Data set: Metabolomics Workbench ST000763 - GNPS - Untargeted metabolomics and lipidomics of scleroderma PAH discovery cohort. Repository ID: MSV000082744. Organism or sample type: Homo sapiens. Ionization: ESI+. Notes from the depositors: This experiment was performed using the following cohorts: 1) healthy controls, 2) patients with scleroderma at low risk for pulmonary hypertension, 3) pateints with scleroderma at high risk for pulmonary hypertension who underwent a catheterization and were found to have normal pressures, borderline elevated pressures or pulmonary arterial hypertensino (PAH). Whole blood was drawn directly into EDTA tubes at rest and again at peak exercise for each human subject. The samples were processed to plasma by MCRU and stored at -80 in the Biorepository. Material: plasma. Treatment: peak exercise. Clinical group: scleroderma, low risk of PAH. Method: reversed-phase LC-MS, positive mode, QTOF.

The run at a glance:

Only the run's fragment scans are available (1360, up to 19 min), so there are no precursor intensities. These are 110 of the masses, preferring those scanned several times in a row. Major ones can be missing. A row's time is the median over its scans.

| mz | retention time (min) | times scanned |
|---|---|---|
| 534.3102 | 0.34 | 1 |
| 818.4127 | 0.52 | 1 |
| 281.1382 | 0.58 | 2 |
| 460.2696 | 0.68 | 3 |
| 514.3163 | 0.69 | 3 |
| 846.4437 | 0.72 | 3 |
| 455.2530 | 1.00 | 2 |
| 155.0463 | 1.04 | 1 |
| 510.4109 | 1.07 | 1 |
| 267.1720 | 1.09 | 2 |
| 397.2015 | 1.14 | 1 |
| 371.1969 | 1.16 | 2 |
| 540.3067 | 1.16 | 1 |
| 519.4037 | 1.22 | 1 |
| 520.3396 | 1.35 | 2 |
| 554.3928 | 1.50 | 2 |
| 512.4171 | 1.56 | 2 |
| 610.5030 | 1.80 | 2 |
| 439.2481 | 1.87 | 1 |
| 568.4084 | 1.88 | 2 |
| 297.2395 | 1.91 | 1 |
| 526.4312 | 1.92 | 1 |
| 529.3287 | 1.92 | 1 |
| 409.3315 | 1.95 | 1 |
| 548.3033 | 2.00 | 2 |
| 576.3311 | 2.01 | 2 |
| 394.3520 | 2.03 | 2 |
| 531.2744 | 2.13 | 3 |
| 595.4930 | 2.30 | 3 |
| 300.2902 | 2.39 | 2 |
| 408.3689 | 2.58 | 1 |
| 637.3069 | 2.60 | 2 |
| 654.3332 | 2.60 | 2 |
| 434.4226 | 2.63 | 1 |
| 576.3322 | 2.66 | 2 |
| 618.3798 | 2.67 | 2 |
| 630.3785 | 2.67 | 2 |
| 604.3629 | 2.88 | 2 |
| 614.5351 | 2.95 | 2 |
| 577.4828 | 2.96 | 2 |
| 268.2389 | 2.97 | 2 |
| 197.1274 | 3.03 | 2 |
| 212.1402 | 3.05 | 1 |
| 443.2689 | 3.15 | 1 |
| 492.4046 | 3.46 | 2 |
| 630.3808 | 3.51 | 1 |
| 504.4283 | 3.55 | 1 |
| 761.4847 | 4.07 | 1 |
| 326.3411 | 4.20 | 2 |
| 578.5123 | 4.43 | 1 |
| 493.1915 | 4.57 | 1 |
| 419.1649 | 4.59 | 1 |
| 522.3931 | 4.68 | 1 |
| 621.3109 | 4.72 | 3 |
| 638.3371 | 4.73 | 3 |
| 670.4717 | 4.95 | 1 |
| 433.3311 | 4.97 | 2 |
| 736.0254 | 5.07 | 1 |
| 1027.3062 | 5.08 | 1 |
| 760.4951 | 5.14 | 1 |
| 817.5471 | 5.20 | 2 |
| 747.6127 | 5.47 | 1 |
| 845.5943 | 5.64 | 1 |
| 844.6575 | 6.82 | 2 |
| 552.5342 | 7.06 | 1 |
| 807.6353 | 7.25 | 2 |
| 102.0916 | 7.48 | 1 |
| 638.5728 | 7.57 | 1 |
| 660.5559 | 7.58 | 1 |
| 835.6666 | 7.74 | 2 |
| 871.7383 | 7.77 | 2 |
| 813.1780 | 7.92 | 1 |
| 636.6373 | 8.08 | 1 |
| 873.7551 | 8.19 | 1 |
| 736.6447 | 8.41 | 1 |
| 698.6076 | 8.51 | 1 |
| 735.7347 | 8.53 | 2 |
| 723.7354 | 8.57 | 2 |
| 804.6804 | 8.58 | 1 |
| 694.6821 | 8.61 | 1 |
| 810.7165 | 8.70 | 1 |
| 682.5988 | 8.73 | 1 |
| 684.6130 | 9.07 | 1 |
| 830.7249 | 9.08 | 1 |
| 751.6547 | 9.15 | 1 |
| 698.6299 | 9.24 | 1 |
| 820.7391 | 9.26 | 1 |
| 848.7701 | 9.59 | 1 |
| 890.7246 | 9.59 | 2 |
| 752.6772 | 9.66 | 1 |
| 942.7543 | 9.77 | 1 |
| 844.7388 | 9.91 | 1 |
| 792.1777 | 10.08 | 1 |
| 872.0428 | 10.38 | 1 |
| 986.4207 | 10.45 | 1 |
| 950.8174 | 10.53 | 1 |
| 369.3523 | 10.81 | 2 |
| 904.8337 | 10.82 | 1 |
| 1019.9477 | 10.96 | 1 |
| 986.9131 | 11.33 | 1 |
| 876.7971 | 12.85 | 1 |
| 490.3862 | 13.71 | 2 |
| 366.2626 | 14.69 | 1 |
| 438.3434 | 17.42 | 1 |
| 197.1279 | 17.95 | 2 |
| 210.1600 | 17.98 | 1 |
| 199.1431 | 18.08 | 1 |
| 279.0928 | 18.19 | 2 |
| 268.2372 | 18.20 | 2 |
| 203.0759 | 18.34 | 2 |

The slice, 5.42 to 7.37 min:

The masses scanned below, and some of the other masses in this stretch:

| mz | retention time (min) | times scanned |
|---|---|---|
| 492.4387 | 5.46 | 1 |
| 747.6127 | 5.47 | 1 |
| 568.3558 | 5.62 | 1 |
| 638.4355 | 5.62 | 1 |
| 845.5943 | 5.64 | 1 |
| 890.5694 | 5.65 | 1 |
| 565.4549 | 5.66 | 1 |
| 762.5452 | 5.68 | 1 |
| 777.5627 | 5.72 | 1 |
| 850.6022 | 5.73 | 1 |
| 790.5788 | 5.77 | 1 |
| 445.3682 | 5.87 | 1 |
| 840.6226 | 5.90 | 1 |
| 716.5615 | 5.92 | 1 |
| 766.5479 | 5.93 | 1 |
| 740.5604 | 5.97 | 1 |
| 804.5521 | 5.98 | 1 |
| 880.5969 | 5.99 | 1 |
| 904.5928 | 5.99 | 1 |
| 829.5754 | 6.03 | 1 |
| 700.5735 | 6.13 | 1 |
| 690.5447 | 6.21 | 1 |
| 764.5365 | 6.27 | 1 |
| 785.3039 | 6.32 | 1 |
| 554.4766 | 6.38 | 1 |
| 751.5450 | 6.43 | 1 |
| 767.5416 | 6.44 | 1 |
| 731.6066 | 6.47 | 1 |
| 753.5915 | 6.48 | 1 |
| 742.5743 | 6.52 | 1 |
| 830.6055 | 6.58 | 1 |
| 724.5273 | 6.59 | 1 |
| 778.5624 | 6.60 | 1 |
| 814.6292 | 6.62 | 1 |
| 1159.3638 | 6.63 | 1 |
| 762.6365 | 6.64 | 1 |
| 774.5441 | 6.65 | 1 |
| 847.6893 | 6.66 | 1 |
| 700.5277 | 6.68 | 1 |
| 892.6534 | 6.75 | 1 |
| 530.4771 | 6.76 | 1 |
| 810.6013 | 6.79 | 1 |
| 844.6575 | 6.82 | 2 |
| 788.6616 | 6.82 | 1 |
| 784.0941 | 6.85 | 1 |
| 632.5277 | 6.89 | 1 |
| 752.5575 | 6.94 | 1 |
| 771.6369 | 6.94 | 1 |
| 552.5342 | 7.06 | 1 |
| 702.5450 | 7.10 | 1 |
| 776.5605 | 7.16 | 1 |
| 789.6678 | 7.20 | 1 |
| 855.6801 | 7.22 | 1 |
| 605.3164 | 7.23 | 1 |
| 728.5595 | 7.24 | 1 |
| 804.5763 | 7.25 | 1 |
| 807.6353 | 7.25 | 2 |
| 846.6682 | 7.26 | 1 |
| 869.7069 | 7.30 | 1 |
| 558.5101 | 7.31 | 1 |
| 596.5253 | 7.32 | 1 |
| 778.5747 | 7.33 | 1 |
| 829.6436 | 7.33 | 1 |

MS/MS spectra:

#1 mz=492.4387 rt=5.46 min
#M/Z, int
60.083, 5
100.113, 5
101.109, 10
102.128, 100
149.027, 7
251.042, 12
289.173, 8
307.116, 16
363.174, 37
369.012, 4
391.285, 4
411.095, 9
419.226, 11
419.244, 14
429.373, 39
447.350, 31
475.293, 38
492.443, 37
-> Best ion formula, uncertain: C31H58NO3+.

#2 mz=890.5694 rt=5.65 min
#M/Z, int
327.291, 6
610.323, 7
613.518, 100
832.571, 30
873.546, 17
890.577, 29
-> Composition C46H85NO13P+; not identified further. Class: Glycerophospholipids.
Peaks: 890.577 C46H85NO13P+ precursor; 873.546 C46H82O13P+ loss of NH3; 832.571 C44H83NO11P+ loss of C2H2O2; 613.518 C40H69O4+; 327.291 C20H39O3+

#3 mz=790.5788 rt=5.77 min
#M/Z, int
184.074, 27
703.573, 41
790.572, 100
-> ether phosphatidylcholine; PC O-38:7; C46H80NO7P; [M+H]+.
Peaks: 790.572 C46H81NO7P+ precursor; 184.074 C5H15NO4P+

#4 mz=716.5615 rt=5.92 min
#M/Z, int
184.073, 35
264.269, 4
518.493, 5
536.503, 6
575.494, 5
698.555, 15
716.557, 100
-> Lipid: PC O-32:2 (C40H78NO7P, [M+H]+).
Peaks: 716.557 C40H79NO7P+ precursor; 536.503 C34H66NO3+; 518.493 C34H64NO2+; 264.269 C18H34N+; 184.073 C5H15NO4P+

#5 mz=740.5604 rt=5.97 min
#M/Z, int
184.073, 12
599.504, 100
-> Composition C42H79NO7P+; not identified further.
Peaks: 599.504 C39H67O4+; 184.073 C5H15NO4P+

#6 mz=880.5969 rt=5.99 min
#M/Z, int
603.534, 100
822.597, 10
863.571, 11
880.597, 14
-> Likely formula C45H83O13P ([M+NH4]+, ion C45H87NO13P+). Class: Glycerophospholipids.
Peaks: 880.597 C45H87NO13P+ precursor; 603.534 C39H71O4+

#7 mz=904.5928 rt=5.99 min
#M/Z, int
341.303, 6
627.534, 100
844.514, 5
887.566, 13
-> Fragments are those of a phosphatidylinositol. Mass fits PI 38:4, C47H83O13P, as [M+NH4]+.
Peaks: 887.566 C47H84O13P+ loss of NH3; 627.534 C41H71O4+

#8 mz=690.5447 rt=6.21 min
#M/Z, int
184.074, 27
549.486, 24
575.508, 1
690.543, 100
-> Lipid: PC O-30:1 (C38H76NO7P, [M+H]+).
Peaks: 690.543 C38H77NO7P+ precursor; 549.486 C35H65O4+; 184.074 C5H15NO4P+

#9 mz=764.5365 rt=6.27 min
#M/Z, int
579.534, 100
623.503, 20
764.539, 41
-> Best ion formula, uncertain: C42H80KNO6P+. This ion alone may not settle the call.

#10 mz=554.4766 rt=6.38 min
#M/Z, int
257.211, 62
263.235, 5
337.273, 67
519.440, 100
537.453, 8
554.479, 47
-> diacylglycerol; DG 12:0_18:2; C33H60O5; [M+NH4]+.
Peaks: 554.479 C33H64NO5+ precursor; 537.453 C33H61O5+ loss of NH3; 519.440 C33H59O4+ loss of H2O + NH3; 337.273 C21H37O3+; 257.211 C15H29O3+

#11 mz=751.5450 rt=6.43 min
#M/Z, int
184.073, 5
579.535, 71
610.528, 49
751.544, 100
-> Composition C40H80O10P+; not identified further. Class: Glycerophospholipids.
Peaks: 751.544 C40H80O10P+ precursor; 579.535 C37H71O4+

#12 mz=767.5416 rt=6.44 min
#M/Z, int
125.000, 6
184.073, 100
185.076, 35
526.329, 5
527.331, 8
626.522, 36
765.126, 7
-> Composition C43H77NO8P+; not identified further. Class: Glycerophospholipids. The selected precursor is its M+1 isotope peak.

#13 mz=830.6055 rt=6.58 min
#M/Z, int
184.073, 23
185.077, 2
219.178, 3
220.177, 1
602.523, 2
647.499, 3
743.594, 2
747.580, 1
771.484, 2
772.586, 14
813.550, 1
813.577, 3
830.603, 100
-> Level 4: C49H85NO7P+.
Peaks: 830.603 C49H85NO7P+ precursor; 813.577 C49H82O7P+ loss of NH3; 647.499 C36H72O7P+; 184.073 C5H15NO4P+

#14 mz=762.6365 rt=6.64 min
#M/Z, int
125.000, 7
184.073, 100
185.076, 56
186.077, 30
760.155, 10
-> Lipid: PC O-35:0 (C43H88NO7P, [M+H]+). Sum composition; the individual chains are not resolved.
Peaks: 184.073 C5H15NO4P+; 125.000 C2H6O4P+

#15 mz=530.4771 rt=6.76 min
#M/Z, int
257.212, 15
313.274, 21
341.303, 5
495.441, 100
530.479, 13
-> Fragments are those of a diacylglycerol. Mass fits DG 12:0_16:0, C31H60O5, as [M+NH4]+.
Peaks: 530.479 C31H64NO5+ precursor; 495.441 C31H59O4+ loss of H2O + NH3; 313.274 C19H37O3+; 257.212 C15H29O3+

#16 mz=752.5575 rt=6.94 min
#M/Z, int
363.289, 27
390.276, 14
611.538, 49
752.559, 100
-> Likely formula C43H78NO7P ([M+H]+, ion C43H79NO7P+). Class: Glycerophospholipids.
Peaks: 752.559 C43H79NO7P+ precursor; 611.538 C41H71O3+; 390.276 C20H41NO4P+; 363.289 C23H39O3+

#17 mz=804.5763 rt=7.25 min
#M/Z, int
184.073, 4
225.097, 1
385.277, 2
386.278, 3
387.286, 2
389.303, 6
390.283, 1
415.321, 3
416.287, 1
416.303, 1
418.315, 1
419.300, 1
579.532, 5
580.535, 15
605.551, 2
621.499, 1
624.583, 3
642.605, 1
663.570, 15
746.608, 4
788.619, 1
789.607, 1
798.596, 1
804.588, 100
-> Best ion formula, uncertain: C43H83NO10P+. The call may need more than this one scan.
Peaks: 663.570 C38H80O6P+; 642.605 C39H80NO5+; 621.499 C38H70O4P+; 605.551 C39H73O4+; 579.532 C37H71O4+; 419.300 C22H43O7+; 418.315 C22H44NO6+; 416.303 C22H42NO6+; 415.321 C27H43O3+; 389.303 C25H41O3+; 385.277 C28H35N+•; 225.097 C8H17O7+; 184.073 C5H15NO4P+

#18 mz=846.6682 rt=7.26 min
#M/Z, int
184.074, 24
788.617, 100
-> Best ion formula, uncertain: C46H93N3O8P+. This ion alone may not settle the call.
Peaks: 788.617 C44H87NO8P+ loss of C2H6N2; 184.074 C5H15NO4P+

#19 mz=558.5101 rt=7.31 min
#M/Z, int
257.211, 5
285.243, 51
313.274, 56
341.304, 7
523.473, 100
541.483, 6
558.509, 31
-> DG 14:0_16:0, C33H64O5, [M+NH4]+; diacylglycerol by its class-specific fragments. The spectrum gives chain length, not branching or attachment site.
Peaks: 558.509 C33H68NO5+ precursor; 541.483 C33H65O5+ loss of NH3; 523.473 C33H63O4+ loss of H2O + NH3; 341.304 C21H41O3+; 313.274 C19H37O3+; 285.243 C17H33O3+; 257.211 C15H29O3+

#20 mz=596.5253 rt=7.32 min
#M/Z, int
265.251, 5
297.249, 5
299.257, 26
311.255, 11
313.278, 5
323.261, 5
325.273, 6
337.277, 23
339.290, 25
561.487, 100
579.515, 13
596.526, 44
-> Fragments are those of a diacylglycerol. Mass fits DG 33:2, C36H66O5, as [M+NH4]+.
Peaks: 596.526 C36H70NO5+ precursor; 561.487 C36H65O4+ loss of H2O + NH3; 339.290 C21H39O3+; 325.273 C20H37O3+; 299.257 C18H35O3+

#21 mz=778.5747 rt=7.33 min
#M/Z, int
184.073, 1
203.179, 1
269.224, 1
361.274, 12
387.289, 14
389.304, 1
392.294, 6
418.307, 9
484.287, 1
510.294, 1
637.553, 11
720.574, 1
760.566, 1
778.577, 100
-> Composition C45H81NO7P+; not identified further. Class: Glycerophospholipids.
Peaks: 778.577 C45H81NO7P+ precursor; 760.566 C45H79NO6P+ loss of H2O; 418.307 C22H45NO4P+; 389.304 C25H41O3+; 387.289 C25H39O3+; 361.274 C23H37O3+; 203.179 C15H23+; 184.073 C5H15NO4P+

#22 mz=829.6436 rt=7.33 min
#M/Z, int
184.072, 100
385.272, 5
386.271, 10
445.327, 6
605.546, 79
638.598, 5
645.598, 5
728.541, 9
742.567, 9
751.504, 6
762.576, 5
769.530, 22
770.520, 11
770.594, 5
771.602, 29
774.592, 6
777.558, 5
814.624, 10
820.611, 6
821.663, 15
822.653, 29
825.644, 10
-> Best ion formula, uncertain: C46H90N2O8P+.

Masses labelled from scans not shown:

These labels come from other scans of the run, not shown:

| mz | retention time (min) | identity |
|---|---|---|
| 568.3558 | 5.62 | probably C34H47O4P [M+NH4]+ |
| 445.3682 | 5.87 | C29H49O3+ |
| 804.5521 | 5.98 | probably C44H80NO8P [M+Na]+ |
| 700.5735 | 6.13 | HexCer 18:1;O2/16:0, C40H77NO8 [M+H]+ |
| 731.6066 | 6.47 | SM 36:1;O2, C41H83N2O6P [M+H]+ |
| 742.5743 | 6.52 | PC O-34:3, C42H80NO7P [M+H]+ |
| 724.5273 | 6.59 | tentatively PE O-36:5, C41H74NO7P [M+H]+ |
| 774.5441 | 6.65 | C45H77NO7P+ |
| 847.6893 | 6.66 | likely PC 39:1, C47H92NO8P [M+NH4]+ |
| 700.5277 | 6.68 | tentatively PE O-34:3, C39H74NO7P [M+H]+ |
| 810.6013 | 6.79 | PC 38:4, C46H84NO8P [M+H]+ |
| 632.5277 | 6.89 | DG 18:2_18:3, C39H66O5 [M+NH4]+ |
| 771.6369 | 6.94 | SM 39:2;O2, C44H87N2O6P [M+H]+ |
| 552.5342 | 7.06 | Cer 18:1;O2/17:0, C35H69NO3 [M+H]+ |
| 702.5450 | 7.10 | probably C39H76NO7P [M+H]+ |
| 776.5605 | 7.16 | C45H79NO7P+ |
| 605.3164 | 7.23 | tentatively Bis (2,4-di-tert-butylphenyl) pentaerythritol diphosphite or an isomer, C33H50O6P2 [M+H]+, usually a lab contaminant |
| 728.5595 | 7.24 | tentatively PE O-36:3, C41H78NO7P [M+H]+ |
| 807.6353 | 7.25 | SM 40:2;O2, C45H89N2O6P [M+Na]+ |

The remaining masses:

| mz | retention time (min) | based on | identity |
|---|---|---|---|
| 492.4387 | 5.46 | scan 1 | tentatively C31H58NO3+ |
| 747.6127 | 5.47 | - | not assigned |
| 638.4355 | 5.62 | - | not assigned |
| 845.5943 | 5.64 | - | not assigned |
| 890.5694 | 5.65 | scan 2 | C46H85NO13P+ |
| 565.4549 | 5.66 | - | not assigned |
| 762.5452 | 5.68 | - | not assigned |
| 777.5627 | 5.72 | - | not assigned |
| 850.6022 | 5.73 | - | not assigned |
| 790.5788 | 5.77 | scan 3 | PC O-38:7, C46H80NO7P [M+H]+ |
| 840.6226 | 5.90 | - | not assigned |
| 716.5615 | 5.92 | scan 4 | PC O-32:2, C40H78NO7P [M+H]+ |
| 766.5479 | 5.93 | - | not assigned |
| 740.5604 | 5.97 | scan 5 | C42H79NO7P+ |
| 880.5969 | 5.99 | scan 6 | probably C45H83O13P [M+NH4]+ |
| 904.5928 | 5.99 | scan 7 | PI 38:4, C47H83O13P [M+NH4]+ |
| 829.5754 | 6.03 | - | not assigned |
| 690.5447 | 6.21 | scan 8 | PC O-30:1, C38H76NO7P [M+H]+ |
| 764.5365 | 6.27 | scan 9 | tentatively C42H80KNO6P+ |
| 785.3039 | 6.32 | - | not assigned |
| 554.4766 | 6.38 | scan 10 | DG 12:0_18:2, C33H60O5 [M+NH4]+ |
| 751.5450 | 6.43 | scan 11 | C40H80O10P+ |
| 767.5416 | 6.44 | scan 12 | perhaps an isotope peak of C43H77NO8P+ |
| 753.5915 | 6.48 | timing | probably [M+Na]+ of the molecule that gives 731.6066 (SM 36:1;O2) |
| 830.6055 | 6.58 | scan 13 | C49H85NO7P+ |
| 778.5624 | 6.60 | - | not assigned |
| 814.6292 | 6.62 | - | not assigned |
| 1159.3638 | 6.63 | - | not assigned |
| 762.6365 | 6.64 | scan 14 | PC O-35:0, C43H88NO7P [M+H]+ |
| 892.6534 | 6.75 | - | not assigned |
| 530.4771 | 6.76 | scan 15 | DG 12:0_16:0, C31H60O5 [M+NH4]+ |
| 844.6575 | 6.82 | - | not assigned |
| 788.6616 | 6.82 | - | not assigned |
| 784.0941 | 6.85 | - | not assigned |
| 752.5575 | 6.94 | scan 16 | probably C43H78NO7P [M+H]+ |
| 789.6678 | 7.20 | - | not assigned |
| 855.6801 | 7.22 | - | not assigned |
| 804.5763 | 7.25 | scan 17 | tentatively C43H83NO10P+ |
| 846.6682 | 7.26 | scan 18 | tentatively C46H93N3O8P+ |
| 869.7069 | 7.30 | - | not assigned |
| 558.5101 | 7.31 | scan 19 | DG 14:0_16:0, C33H64O5 [M+NH4]+ |
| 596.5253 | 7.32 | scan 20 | DG 33:2, C36H66O5 [M+NH4]+ |
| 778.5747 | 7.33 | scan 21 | C45H81NO7P+ |
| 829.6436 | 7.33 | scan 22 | tentatively C46H90N2O8P+ |

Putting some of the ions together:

- At 6.47 min, 2 masses probably come from one molecule, SM 36:1;O2 (C41H83N2O6P): 731.6066 [M+H]+ and 753.5915 [M+Na]+.